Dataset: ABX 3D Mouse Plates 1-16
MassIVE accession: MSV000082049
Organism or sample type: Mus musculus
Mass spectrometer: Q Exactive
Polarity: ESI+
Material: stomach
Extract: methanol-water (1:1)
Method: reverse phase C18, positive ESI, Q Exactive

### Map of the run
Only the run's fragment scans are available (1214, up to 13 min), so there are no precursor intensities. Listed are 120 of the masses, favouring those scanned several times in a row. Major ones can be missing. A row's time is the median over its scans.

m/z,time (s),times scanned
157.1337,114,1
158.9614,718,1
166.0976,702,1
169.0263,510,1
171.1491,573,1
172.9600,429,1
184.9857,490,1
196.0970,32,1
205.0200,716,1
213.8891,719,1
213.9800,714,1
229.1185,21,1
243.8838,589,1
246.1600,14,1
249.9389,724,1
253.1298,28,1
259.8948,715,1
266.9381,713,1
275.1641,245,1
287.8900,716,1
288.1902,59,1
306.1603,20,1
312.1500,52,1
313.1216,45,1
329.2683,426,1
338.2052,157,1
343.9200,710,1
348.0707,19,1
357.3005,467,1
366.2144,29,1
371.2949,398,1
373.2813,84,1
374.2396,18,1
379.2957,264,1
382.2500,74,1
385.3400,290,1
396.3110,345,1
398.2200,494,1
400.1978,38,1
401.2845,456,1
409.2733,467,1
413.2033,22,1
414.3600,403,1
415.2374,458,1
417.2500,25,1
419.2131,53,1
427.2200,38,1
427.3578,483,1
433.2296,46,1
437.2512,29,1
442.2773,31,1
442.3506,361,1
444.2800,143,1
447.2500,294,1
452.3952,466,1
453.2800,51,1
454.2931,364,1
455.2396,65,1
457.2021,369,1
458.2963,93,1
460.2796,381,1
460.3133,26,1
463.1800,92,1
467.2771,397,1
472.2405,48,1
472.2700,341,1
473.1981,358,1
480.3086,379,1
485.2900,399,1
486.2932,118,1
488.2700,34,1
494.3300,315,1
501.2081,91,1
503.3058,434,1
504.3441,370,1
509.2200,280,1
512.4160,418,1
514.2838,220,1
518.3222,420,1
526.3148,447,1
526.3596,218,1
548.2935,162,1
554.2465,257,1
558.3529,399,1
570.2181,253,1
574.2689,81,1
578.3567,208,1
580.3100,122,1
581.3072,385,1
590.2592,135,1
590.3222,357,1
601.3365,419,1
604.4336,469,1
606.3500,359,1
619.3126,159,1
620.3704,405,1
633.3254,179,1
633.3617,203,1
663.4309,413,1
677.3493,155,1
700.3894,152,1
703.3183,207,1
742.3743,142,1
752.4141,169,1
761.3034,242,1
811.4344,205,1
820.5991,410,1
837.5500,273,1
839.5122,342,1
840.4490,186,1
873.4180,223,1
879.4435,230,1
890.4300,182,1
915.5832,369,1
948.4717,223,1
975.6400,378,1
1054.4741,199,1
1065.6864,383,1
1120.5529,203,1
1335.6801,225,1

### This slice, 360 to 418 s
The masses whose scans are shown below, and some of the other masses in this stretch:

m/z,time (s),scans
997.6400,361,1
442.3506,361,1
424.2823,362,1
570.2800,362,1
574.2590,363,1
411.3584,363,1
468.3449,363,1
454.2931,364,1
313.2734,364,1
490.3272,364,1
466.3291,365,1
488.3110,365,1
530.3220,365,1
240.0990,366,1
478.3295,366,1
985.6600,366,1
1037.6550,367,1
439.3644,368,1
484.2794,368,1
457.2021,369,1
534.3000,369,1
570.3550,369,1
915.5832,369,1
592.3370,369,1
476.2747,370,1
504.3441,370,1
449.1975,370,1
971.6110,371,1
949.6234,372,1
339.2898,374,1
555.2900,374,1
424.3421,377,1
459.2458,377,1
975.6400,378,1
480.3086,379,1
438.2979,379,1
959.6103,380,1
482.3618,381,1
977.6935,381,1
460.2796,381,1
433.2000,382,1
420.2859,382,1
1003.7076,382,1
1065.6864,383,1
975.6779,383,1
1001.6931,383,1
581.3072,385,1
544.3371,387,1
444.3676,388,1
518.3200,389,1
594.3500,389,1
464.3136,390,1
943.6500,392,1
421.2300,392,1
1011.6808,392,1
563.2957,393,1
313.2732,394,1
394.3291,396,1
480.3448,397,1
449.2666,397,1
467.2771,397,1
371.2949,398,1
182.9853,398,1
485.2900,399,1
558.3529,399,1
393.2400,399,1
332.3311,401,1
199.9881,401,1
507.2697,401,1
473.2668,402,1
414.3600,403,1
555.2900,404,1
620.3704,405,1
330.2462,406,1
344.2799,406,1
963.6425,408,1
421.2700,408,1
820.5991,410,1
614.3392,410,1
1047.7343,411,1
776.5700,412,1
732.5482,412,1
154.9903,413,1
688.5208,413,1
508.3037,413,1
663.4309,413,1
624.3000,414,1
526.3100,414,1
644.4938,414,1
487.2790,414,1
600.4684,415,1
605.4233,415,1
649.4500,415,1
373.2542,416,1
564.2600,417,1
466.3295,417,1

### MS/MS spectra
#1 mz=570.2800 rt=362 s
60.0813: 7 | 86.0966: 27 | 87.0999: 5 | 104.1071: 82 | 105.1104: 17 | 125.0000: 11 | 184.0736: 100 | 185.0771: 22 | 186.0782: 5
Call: Assigned product ions: 184.0736 C5H15NO4P+, 125.0000 C2H6O4P+, 104.1071 C5H14NO+, 86.0966 C5H12N+. A weak lead: LPS 22:6, C28H44NO9P, [M+H]+.

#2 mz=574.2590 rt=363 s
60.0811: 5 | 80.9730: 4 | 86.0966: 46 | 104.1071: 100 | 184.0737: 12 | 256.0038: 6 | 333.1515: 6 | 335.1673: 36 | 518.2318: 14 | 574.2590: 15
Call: Formula candidates: C37H36NO5+ 0.75. By mass alone: 104.1071 C5H14NO+, 86.0966 C5H12N+, 60.0811 C3H10N+. Possible markers: 104.1071 (choline).

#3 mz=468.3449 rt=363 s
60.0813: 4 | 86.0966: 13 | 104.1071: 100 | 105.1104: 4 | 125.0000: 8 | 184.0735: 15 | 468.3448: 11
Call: Probably LPC O-15:0, C23H50NO6P, as [M+H]+.

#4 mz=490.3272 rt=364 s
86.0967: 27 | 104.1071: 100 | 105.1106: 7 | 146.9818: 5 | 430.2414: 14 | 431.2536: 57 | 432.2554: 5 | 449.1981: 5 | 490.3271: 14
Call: Comes out with scan 3, and together they fit one molecule, C23H50NO6P, as [M+H]+ there and [M+Na]+ here. Fragments: 431.2536 C20H41NaO6P+, 146.9818 C2H5NaO4P+, 104.1071 C5H14NO+, 86.0967 C5H12N+. Probably LPC O-15:0, C23H50NO6P, as [M+Na]+.

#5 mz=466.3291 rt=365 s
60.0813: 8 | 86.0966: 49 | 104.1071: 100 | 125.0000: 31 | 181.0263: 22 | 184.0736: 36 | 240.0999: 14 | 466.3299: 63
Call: Lipid LPC O-15:1 (C23H48NO6P, [M+H]+); chains and positions are not fixed.

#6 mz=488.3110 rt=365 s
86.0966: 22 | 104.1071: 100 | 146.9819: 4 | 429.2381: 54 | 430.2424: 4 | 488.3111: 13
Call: Appears at about the same time as scan 5, and together they fit one molecule, C23H48NO6P, as [M+H]+ there and [M+Na]+ here. The ion is then C23H48NNaO6P+.

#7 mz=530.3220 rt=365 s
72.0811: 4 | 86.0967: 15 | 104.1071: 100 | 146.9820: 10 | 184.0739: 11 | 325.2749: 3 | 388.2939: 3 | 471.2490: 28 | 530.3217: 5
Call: A weak lead: LPC 17:1, C25H50NO7P, [M+Na]+.

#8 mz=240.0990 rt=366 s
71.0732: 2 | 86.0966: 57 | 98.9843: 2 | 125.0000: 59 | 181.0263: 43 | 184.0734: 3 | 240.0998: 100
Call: Fragment formulas: 184.0734 C5H15NO4P+, 181.0263 C5H10O5P+, 125.0000 C2H6O4P+, 86.0966 C5H12N+. [M]+ of C8H19NO5P; a weak lead is C[N+](C)(C)CCOP(=O)(O)OCCC=O or something close to it.

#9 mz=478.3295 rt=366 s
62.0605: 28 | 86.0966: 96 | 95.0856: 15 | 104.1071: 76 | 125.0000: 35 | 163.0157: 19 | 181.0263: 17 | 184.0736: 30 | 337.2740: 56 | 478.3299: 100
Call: Probably LPC 16:0, C24H50NO7P, as [M+H-H2O]+.

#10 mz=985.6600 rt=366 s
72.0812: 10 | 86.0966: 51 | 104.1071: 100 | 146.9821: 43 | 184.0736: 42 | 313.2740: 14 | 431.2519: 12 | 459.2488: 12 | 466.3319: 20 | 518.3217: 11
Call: By mass alone: 104.1071 C5H14NO+, 86.0966 C5H12N+, 72.0812 C4H10N+. Possible markers: 104.1071 (choline).

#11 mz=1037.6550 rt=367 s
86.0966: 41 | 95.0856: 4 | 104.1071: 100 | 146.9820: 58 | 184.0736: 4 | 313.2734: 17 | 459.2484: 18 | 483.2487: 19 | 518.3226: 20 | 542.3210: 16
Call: Appears at about the same time as scan 7, and the two masses fit one molecule, C25H50NO7P, as [M+Na]+ there and [2M+Na]+ here. A weak lead: LPC 17:1 or its isomer PC O-17:1, C25H50NO7P, [2M+Na]+. This ion alone may not settle the call.

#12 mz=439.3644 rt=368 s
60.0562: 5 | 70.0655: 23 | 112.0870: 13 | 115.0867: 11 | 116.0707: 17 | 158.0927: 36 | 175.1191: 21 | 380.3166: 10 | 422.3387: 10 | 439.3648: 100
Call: Assigned product ions: 175.1191 C6H15N4O2+, 158.0927 C6H12N3O2+, 116.0707 C5H10NO2+, 115.0867 C5H11N2O+, 112.0870 C5H10N3+, 70.0655 C4H8N+. A weak lead: FA 18:1 amide of arginine, C24H46N4O3, [M+H]+.

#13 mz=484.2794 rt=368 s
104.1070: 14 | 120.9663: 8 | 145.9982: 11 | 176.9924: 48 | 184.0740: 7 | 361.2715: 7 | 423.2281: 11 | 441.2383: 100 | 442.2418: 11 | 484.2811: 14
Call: Peaks explained: 441.2383 C21H39NaO6P+, 423.2281 C21H37NaO5P+, 176.9924 C3H7NaO5P+, 104.1070 C5H14NO+. A weak lead: LPE O-18:3, C23H44NO6P, [M+Na]+.

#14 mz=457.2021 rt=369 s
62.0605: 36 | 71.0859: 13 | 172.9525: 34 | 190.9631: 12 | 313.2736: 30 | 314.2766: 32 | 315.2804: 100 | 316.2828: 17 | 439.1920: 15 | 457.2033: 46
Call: Neutral losses: H2O to 439.1920. By mass alone: 71.0859 C5H11+, 62.0605 C2H8NO+.

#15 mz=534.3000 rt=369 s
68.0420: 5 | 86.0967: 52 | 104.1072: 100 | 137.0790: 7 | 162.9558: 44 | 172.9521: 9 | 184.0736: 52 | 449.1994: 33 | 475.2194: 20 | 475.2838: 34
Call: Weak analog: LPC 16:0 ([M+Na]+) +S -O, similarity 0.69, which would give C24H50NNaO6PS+. By mass alone: 104.1072 C5H14NO+, 86.0967 C5H12N+. Possible markers: 104.1072 (choline).

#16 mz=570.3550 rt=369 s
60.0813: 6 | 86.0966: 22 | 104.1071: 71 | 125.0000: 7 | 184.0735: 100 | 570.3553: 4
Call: Fragment formulas: 184.0735 C5H15NO4P+, 104.1071 C5H14NO+, 86.0966 C5H12N+. Lipid: LPC 22:5 (C30H52NO7P, [M+H]+).

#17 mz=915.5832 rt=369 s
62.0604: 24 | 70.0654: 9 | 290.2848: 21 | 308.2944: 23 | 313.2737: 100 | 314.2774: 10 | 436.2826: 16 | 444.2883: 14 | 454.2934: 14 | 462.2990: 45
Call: By mass alone: 70.0654 C4H8N+, 62.0604 C2H8NO+.

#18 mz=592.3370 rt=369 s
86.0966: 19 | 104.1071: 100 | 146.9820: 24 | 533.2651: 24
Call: Elutes with scan 16, and together they fit one molecule, C30H52NO7P, as [M+H]+ there and [M+Na]+ here. A weak lead: LPC 22:5, C30H52NO7P, [M+Na]+.

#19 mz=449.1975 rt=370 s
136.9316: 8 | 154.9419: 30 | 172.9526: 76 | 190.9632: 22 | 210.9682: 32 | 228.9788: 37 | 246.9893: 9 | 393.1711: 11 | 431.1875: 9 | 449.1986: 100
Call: Neutral losses: H2O to 431.1875.

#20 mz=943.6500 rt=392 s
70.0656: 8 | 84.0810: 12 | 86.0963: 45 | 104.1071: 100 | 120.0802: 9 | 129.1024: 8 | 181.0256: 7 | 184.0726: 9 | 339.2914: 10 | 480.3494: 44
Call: By mass alone: 104.1071 C5H14NO+, 86.0963 C5H12N+, 84.0810 C5H10N+, 70.0656 C4H8N+. Possible markers: 104.1071 (choline).

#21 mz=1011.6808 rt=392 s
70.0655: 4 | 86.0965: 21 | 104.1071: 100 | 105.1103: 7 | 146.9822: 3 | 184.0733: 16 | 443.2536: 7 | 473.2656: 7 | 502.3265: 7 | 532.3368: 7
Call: By mass alone: 104.1071 C5H14NO+, 86.0965 C5H12N+. Possible markers: 104.1071 (choline).

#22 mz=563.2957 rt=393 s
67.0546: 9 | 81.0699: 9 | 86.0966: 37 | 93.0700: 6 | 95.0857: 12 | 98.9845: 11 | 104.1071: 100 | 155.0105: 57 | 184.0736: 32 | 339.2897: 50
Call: By mass alone: 104.1071 C5H14NO+, 95.0857 C7H11+, 86.0966 C5H12N+, 81.0699 C6H9+, 67.0546 C5H7+. Possible markers: 104.1071 (choline).

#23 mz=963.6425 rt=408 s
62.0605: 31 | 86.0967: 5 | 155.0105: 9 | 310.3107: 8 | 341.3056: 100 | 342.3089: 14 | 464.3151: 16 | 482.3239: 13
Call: Assigned ions: 482.3239 C23H49NO7P+, 341.3056 C21H41O3+, 155.0105 C3H8O5P+, 62.0605 C2H8NO+. Best ion formula, uncertain: C46H97N2O14P2+. Likely class: Glycerophospholipids.

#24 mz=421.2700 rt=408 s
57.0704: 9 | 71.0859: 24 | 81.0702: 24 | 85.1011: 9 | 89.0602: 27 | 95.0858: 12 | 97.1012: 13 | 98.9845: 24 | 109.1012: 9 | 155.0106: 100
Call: Best ion formula, uncertain: C21H42O6P+. A better scan would help confirm this.

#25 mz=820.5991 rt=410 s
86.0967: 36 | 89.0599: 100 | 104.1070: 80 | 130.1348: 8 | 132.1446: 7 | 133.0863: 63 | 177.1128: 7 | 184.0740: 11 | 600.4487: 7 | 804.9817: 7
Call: Best ion formula, uncertain: C40H86NO15+.

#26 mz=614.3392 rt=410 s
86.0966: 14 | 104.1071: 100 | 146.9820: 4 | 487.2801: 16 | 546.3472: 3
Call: By mass alone: 104.1071 C5H14NO+, 86.0966 C5H12N+. Possible markers: 104.1071 (choline).

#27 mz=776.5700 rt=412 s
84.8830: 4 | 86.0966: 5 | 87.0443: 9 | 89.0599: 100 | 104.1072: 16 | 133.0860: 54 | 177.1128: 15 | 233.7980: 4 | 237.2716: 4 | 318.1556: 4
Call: Best ion formula, uncertain: C38H82NO14+.
Ranked candidates for C38H78O14 [M+NH4]+: CCCCCCCCCCCCOCCOCCOCCOCCOCCOCCOCCOCCOCCOCCOCCOCCOCCO 0.46; something else 0.54

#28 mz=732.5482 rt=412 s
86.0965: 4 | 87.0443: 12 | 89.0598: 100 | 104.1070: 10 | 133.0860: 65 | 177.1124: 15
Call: Fragment formulas: 177.1124 C8H17O4+, 133.0860 C6H13O3+, 89.0598 C4H9O2+, 87.0443 C4H7O2+. [M+NH4]+ of C36H74O13; a weak lead is CCCCCCCCCCCCOCCOCCOCCOCCOCCOCCOCCOCCOCCOCCOCCOCCO or something close to it.

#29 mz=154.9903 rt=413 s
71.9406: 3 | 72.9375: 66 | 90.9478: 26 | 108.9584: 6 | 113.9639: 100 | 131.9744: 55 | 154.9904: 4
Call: Reads as inorganic or metal-containing ion.

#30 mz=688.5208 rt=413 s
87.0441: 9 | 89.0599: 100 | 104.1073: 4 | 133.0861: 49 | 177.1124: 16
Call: Ion C34H74NO12+, likely [M+NH4]+ of C34H70O12; structure open. Likely class: Organooxygen compounds.
Ranked candidates for C34H70O12 [M+NH4]+: CCCCCCCCCCCCOCCOCCOCCOCCOCCOCCOCCOCCOCCOCCOCCO 0.36; CCCCCCCCCCC(C)OCCOCCOCCOCCOCCOCCOCCOCCOCCOCCOCCO (in silico) 0.04; something else 0.60

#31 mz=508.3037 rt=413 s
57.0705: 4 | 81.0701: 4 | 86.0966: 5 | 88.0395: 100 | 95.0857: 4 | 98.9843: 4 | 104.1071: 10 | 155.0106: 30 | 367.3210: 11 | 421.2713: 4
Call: Assigned ions: 421.2713 C21H42O6P+, 367.3210 C23H43O3+, 155.0106 C3H8O5P+, 104.1071 C5H14NO+, 88.0395 C3H6NO2+, 86.0966 C5H12N+. Best ion formula, uncertain: C24H47NO8P+. Likely class: Glycerophospholipids.

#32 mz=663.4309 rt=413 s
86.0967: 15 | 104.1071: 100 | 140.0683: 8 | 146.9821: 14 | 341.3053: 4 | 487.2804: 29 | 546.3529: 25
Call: Best ion formula, uncertain: C31H65N2NaO9P+. This ion alone may not settle the call.

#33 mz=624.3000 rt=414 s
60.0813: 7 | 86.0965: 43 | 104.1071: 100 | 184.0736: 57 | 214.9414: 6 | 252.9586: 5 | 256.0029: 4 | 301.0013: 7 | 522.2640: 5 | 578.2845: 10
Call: By mass alone: 104.1071 C5H14NO+, 86.0965 C5H12N+, 60.0813 C3H10N+. Possible markers: 104.1071 (choline).

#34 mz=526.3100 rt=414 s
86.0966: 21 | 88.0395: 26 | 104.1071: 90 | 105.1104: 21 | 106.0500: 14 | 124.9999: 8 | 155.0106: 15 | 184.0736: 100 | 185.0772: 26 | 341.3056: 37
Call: By mass alone: 106.0500 C3H8NO3+, 104.1071 C5H14NO+, 88.0395 C3H6NO2+, 86.0966 C5H12N+. Possible markers: 104.1071 (choline).

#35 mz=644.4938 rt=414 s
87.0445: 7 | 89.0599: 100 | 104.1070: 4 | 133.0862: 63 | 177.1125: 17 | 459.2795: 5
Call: Ion C32H70NO11+, likely [M+NH4]+ of C32H66O11; structure open. Likely class: Organooxygen compounds.
Ranked candidates for C32H66O11 [M+NH4]+: CCCCCCCCCCCCOCCOCCOCCOCCOCCOCCOCCOCCOCCOCCO 0.37; CC(C)CC(C)CC(CC(C)C)OCCOCCOCCOCCOCCOCCOCCOCCOCCOCCO 0.06; CCCCCCCCCCC(C)OCCOCCOCCOCCOCCOCCOCCOCCOCCOCCO (in silico) 0.04; something else 0.53

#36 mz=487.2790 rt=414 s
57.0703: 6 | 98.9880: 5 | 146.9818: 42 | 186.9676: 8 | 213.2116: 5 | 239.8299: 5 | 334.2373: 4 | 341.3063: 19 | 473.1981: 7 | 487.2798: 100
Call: Best ion formula, uncertain: C23H45NaO7P+. A better scan would help confirm this.

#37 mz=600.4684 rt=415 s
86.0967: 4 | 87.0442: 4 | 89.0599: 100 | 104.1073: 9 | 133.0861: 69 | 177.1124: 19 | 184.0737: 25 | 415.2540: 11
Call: Assigned ions: 177.1124 C8H17O4+, 133.0861 C6H13O3+, 89.0599 C4H9O2+. Likely Polidocanol, CCCCCCCCCCCCOCCOCCOCCOCCOCCOCCOCCOCCOCCO or a close isomer (C30H62O10, [M+NH4]+). Likely class: Organooxygen compounds.

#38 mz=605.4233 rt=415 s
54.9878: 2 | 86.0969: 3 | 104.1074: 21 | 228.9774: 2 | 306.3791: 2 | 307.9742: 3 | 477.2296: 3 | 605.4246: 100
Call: Comes out with scan 37, and the two masses fit one molecule, C30H62O10, as [M+NH4]+ there and [M+Na]+ here. From this scan alone: Best ion formula, uncertain: C35H58N4NaOS+. A better scan would help confirm this.

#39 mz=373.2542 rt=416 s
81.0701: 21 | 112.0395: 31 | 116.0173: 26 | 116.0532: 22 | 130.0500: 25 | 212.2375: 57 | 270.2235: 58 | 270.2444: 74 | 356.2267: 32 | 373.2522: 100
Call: By mass alone: 130.0500 C5H8NO3+, 112.0395 C5H6NO2+, 81.0701 C6H9+.

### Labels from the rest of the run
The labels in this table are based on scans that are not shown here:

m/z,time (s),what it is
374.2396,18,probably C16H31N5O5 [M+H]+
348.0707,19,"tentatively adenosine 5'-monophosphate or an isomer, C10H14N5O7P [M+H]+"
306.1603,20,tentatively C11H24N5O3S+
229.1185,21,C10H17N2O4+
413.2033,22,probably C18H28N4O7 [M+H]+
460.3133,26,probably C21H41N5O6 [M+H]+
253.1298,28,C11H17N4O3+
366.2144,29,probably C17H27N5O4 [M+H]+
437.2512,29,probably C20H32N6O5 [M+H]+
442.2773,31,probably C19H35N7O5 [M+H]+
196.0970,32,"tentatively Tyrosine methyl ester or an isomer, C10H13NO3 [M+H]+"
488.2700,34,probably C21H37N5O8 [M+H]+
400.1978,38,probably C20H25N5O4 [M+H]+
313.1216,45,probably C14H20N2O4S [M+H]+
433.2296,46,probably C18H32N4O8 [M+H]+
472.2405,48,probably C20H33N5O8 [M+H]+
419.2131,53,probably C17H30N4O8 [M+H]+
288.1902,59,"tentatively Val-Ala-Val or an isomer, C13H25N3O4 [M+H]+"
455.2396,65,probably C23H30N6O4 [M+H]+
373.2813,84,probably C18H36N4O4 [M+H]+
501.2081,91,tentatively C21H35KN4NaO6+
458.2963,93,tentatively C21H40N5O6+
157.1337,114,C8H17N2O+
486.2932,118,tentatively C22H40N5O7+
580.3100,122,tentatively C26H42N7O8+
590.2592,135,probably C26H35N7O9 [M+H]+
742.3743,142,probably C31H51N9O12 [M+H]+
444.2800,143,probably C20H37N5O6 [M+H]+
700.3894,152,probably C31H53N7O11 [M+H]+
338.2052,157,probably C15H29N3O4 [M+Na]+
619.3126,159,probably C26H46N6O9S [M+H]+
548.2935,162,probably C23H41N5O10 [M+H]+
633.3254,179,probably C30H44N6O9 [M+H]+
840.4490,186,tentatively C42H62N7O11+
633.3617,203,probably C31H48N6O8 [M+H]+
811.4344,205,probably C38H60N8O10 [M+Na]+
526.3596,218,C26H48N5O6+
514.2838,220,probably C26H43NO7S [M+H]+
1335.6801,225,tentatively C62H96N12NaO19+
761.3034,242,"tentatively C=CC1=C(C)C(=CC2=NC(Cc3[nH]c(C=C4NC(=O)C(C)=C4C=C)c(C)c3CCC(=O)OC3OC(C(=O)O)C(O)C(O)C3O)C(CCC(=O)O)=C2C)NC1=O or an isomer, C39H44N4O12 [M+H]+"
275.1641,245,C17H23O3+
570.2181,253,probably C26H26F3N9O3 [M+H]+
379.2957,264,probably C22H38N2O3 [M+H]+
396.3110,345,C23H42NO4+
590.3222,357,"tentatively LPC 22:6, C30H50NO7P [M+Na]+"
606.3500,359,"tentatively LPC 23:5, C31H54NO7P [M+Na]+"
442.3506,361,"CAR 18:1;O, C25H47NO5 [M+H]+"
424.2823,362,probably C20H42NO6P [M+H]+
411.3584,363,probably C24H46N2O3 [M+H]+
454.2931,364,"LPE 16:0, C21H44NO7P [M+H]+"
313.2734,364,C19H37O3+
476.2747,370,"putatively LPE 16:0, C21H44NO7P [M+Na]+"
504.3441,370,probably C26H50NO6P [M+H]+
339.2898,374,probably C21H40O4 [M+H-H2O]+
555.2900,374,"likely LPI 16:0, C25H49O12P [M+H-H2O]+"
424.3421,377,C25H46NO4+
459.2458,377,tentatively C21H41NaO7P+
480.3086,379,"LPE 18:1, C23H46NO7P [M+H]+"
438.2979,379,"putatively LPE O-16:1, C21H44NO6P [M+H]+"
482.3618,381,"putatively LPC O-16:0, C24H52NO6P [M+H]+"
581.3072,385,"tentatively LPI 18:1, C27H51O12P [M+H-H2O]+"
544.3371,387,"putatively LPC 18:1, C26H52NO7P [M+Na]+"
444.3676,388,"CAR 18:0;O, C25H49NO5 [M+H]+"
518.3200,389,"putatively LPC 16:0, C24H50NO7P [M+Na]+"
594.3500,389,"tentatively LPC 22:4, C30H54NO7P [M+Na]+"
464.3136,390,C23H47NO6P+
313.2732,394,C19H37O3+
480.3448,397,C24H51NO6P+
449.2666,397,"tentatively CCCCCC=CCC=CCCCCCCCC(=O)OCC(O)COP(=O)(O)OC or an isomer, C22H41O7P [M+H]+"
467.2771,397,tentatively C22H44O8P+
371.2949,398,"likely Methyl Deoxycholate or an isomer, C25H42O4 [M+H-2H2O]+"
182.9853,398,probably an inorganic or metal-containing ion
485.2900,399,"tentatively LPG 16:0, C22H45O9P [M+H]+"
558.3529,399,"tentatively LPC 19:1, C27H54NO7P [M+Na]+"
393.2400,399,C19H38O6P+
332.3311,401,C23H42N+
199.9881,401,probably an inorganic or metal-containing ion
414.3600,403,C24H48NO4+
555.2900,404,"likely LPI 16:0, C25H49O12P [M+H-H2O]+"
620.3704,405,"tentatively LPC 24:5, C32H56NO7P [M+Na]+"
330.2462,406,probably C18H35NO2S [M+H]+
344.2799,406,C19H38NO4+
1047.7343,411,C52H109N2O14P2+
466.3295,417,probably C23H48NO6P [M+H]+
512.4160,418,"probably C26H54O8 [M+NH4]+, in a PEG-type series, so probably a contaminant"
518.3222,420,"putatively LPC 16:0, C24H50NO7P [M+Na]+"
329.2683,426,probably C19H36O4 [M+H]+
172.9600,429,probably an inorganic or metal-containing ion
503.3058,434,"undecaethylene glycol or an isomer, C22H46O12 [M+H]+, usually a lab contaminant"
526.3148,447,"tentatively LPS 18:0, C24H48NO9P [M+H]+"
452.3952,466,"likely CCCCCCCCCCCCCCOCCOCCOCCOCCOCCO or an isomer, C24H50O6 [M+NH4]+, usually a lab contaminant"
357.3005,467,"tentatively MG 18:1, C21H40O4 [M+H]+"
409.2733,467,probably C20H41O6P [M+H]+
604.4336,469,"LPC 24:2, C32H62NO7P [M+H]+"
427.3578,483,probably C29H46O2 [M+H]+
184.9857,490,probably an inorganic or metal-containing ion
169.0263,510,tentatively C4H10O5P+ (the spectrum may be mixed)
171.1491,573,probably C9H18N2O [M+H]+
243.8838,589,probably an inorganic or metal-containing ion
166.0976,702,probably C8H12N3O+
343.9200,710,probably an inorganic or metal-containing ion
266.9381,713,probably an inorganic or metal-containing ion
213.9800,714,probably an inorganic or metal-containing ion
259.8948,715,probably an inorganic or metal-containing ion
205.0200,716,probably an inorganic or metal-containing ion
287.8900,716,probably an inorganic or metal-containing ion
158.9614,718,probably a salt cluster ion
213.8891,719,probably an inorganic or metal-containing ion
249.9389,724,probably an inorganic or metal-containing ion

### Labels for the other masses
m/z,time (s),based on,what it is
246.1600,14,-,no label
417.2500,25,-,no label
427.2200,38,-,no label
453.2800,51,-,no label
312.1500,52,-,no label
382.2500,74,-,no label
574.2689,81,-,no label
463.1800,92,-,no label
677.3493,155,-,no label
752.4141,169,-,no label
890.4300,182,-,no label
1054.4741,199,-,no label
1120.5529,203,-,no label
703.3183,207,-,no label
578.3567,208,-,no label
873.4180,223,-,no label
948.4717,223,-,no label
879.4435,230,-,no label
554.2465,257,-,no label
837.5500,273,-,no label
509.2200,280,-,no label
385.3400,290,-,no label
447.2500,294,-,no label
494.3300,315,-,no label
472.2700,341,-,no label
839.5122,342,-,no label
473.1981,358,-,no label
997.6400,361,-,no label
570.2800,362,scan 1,"tentatively LPS 22:6, C28H44NO9P [M+H]+"
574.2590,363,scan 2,no label
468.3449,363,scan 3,"likely LPC O-15:0, C23H50NO6P [M+H]+"
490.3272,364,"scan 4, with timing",probably [M+Na]+ of the molecule that gives 468.3449 (likely LPC O-15:0)
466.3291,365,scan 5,"LPC O-15:1, C23H48NO6P [M+H]+"
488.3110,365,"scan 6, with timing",probably [M+Na]+ of the molecule that gives 466.3291 (LPC O-15:1)
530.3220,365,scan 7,"tentatively LPC 17:1, C25H50NO7P [M+Na]+, often an added standard"
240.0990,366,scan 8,"tentatively C[N+](C)(C)CCOP(=O)(O)OCCC=O or an isomer, C8H19NO5P [M]+"
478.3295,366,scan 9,"likely LPC 16:0, C24H50NO7P [M+H-H2O]+"
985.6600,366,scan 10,no label
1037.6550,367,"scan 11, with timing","probably [2M+Na]+ of the molecule that gives 530.3220 (tentatively LPC 17:1), often an added standard"
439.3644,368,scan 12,"tentatively FA 18:1 amide of arginine, C24H46N4O3 [M+H]+"
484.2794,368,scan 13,"tentatively LPE O-18:3, C23H44NO6P [M+Na]+"
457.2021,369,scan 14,no label
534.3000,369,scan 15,no label
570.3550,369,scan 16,"LPC 22:5, C30H52NO7P [M+H]+"
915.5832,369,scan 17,no label
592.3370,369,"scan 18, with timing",probably [M+Na]+ of the molecule that gives 570.3550 (LPC 22:5)
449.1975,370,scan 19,no label
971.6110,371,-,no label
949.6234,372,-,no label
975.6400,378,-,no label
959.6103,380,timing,probably [2M+H]+ of the molecule that gives 480.3086 (LPE 18:1)
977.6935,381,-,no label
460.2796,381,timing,probably [M+Na]+ of the molecule that gives 438.2979 (putatively LPE O-16:1)
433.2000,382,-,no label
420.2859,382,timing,probably [M+H-H2O]+ of the molecule that gives 438.2979 (putatively LPE O-16:1)
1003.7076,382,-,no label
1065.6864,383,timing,probably [2M+Na]+ of the molecule that gives 544.3371 (putatively LPC 18:1)
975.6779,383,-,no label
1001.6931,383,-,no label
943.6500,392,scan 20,no label
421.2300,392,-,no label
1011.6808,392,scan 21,no label
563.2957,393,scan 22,no label
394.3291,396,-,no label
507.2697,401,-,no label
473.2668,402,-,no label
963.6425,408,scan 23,tentatively C46H97N2O14P2+
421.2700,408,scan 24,tentatively C21H42O6P+
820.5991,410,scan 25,tentatively C40H86NO15+
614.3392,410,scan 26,no label
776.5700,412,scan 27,tentatively C38H82NO14+
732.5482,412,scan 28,"tentatively CCCCCCCCCCCCOCCOCCOCCOCCOCCOCCOCCOCCOCCOCCOCCOCCO or an isomer, C36H74O13 [M+NH4]+, usually a lab contaminant"
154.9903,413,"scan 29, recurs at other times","probably an inorganic or metal-containing ion (perhaps background, or a peak's tail)"
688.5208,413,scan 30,"probably C34H70O12 [M+NH4]+, in a PEG-type series, so probably a contaminant"
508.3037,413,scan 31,tentatively C24H47NO8P+
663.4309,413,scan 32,tentatively C31H65N2NaO9P+
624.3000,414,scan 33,no label
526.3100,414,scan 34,no label
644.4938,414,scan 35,"probably C32H66O11 [M+NH4]+, in a PEG-type series, so probably a contaminant"
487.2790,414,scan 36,tentatively C23H45NaO7P+
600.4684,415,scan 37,"likely Polidocanol or an isomer, C30H62O10 [M+NH4]+, usually a lab contaminant"
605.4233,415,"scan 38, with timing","tentatively C35H58N4NaOS+, though it may just be [M+Na]+ of the molecule that gives 600.4684 (likely Polidocanol or an isomer), usually a lab contaminant"
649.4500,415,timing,"probably [M+Na]+ of the molecule that gives 644.4938 (C32H66O11), in a PEG-type series, so probably a contaminant"
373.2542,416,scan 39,no label
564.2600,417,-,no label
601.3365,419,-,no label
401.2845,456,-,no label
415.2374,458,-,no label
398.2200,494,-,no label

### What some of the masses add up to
- At 363 s, 2 masses probably come from one molecule, likely LPC O-15:0 (C23H50NO6P): 468.3449 [M+H]+ and 490.3272 [M+Na]+.
- At 365 s, 2 masses probably come from one molecule, LPC O-15:1 (C23H48NO6P): 466.3291 [M+H]+ and 488.3110 [M+Na]+.
- At 365 s, 2 masses probably come from one molecule, tentatively LPC 17:1 (C25H50NO7P), often an added standard: 530.3220 [M+Na]+ and 1037.6550 [2M+Na]+.
- At 369 s, 2 masses probably come from one molecule, LPC 22:5 (C30H52NO7P): 570.3550 [M+H]+ and 592.3370 [M+Na]+.
- At 379 s, 2 masses probably come from one molecule, LPE 18:1 (C23H46NO7P): 480.3086 [M+H]+ and 959.6103 [2M+H]+.
- At 379 s, 3 masses probably come from one molecule, putatively LPE O-16:1 (C21H44NO6P): 438.2979 [M+H]+, 460.2796 [M+Na]+ and 420.2859 [M+H-H2O]+.
- At 387 s, 2 masses probably come from one molecule, putatively LPC 18:1 (C26H52NO7P): 544.3371 [M+Na]+ and 1065.6864 [2M+Na]+.
- At 414 s, 2 masses probably come from one molecule, C32H66O11, in a PEG-type series, so probably a contaminant: 644.4938 [M+NH4]+ and 649.4500 [M+Na]+.